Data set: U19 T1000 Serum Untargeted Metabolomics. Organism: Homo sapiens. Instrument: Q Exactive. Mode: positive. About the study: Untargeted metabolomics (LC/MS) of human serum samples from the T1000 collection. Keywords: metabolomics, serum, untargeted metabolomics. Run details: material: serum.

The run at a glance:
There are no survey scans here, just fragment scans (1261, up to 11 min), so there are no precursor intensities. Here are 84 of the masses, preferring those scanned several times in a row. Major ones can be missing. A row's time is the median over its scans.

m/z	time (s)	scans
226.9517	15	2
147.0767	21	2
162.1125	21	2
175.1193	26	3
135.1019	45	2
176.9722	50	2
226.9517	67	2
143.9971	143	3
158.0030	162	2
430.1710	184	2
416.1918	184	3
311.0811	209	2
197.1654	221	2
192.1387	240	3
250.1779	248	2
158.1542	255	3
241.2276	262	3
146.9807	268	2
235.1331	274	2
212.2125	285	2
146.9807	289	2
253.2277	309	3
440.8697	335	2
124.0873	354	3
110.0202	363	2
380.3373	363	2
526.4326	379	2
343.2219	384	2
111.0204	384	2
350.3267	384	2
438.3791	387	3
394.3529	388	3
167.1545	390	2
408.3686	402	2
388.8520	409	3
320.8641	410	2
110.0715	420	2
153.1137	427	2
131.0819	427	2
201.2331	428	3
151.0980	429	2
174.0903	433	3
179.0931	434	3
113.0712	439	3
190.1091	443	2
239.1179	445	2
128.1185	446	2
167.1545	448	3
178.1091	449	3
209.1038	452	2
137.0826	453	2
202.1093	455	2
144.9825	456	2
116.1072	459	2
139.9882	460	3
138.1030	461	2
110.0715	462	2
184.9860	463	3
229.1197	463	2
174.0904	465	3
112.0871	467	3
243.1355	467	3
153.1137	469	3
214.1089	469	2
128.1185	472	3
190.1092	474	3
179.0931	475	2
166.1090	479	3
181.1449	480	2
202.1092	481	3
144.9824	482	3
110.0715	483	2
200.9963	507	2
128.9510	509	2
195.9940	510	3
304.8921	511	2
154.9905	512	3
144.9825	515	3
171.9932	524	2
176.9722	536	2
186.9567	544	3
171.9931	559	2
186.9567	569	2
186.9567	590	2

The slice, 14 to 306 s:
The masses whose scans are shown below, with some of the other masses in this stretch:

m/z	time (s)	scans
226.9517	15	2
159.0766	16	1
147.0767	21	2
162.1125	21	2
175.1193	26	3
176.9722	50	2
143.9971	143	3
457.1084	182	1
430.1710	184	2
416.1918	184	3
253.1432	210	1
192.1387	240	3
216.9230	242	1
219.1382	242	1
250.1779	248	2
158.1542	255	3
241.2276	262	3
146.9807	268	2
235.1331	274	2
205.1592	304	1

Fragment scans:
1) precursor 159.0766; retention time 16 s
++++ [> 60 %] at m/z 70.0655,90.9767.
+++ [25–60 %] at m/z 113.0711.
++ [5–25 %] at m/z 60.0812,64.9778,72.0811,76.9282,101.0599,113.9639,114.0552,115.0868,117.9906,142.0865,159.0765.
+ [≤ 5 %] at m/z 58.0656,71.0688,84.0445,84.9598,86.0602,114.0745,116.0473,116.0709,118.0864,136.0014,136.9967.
Likely formula C6H10N2O3 ([M+H]+, ion C6H11N2O3+). Confidence 0.88.
Peak assignments:
60.0812: C3H10N+ (C3HNO3 lost)
70.0655: C4H8N+ (C2H3NO3 lost)
72.0811: C4H10N+ (C2HNO3 lost)
101.0599: C5H9O2+ (CH2N2O lost)
113.0711: C5H9N2O+ (CH2O2 lost)
114.0552: C5H8NO2+ (CH3NO lost)
115.0868: C5H11N2O+ (CO2 lost)
159.0765: C6H11N2O3+ (precursor)

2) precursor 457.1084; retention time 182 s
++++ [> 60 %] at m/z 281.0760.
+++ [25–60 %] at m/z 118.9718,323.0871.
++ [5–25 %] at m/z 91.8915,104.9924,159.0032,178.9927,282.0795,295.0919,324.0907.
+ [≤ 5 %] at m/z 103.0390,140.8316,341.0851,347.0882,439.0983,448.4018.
Losses from the precursor: C6H8O6 to 281.0760. Formula candidates: C20H26O8PS+ 0.12. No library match.

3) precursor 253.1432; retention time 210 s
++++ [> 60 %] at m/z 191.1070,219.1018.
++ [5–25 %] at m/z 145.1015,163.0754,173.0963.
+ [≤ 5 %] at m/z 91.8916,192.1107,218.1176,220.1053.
Fragments with one fitting formula: 145.1015 C11H13+. Formula candidates: C14H21O4+ 0.45. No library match.

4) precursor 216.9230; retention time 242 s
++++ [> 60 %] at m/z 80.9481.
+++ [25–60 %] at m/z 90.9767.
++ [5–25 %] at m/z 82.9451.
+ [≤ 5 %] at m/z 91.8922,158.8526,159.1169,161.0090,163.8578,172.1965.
Likely salt cluster ion: C2O2ClF3Na3+. Confidence 0.97.

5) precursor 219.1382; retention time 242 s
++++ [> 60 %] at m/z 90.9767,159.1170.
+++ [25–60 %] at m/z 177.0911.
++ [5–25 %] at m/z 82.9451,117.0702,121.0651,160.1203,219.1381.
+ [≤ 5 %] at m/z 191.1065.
Likely formula C14H18O2 ([M+H]+, ion C14H19O2+). Much of the strong signal is not assigned to this ion.

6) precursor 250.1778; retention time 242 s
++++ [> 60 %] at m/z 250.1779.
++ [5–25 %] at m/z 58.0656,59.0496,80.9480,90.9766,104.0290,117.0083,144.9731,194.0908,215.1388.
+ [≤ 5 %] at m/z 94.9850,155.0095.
The ion is C13H25NNaO2+. Another ion of the same compound would help confirm this.

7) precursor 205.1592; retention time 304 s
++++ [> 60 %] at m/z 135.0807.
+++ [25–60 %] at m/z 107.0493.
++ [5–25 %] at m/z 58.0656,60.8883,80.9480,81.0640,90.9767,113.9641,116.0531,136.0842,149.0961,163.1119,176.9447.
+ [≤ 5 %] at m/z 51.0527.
Ion formula probably C14H21O+. The call may need more than this one scan. Confidence 0.84.
Peak assignments:
107.0493: C7H7O+ (C7H14 lost)
135.0807: C9H11O+ (C5H10 lost)
149.0961: C10H13O+ (C4H8 lost)
163.1119: C11H15O+ (C3H6 lost)

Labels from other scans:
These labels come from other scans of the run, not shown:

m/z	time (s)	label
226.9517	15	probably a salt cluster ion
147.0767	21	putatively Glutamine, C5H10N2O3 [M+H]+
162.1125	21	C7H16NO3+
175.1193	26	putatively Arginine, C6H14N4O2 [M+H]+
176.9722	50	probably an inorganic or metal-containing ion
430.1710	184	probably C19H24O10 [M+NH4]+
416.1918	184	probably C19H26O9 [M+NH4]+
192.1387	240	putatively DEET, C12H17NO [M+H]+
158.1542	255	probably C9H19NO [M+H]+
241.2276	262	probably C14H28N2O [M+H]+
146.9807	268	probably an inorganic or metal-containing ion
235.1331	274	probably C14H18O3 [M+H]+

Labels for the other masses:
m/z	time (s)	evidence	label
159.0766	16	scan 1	probably C6H10N2O3 [M+H]+
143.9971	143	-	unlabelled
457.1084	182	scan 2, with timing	probably [M+2Na-H]+ of the molecule that gives 430.1710 (C19H24O10)
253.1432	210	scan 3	unlabelled
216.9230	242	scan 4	probably a salt cluster ion
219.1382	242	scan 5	probably C14H18O2 [M+H]+ (the spectrum may be mixed)
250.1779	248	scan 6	probably C13H25NNaO2+
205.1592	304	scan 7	tentatively C14H21O+

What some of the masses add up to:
- At 184 s, 2 masses probably come from one molecule, C19H24O10: 430.1710 [M+NH4]+ and 457.1084 [M+2Na-H]+.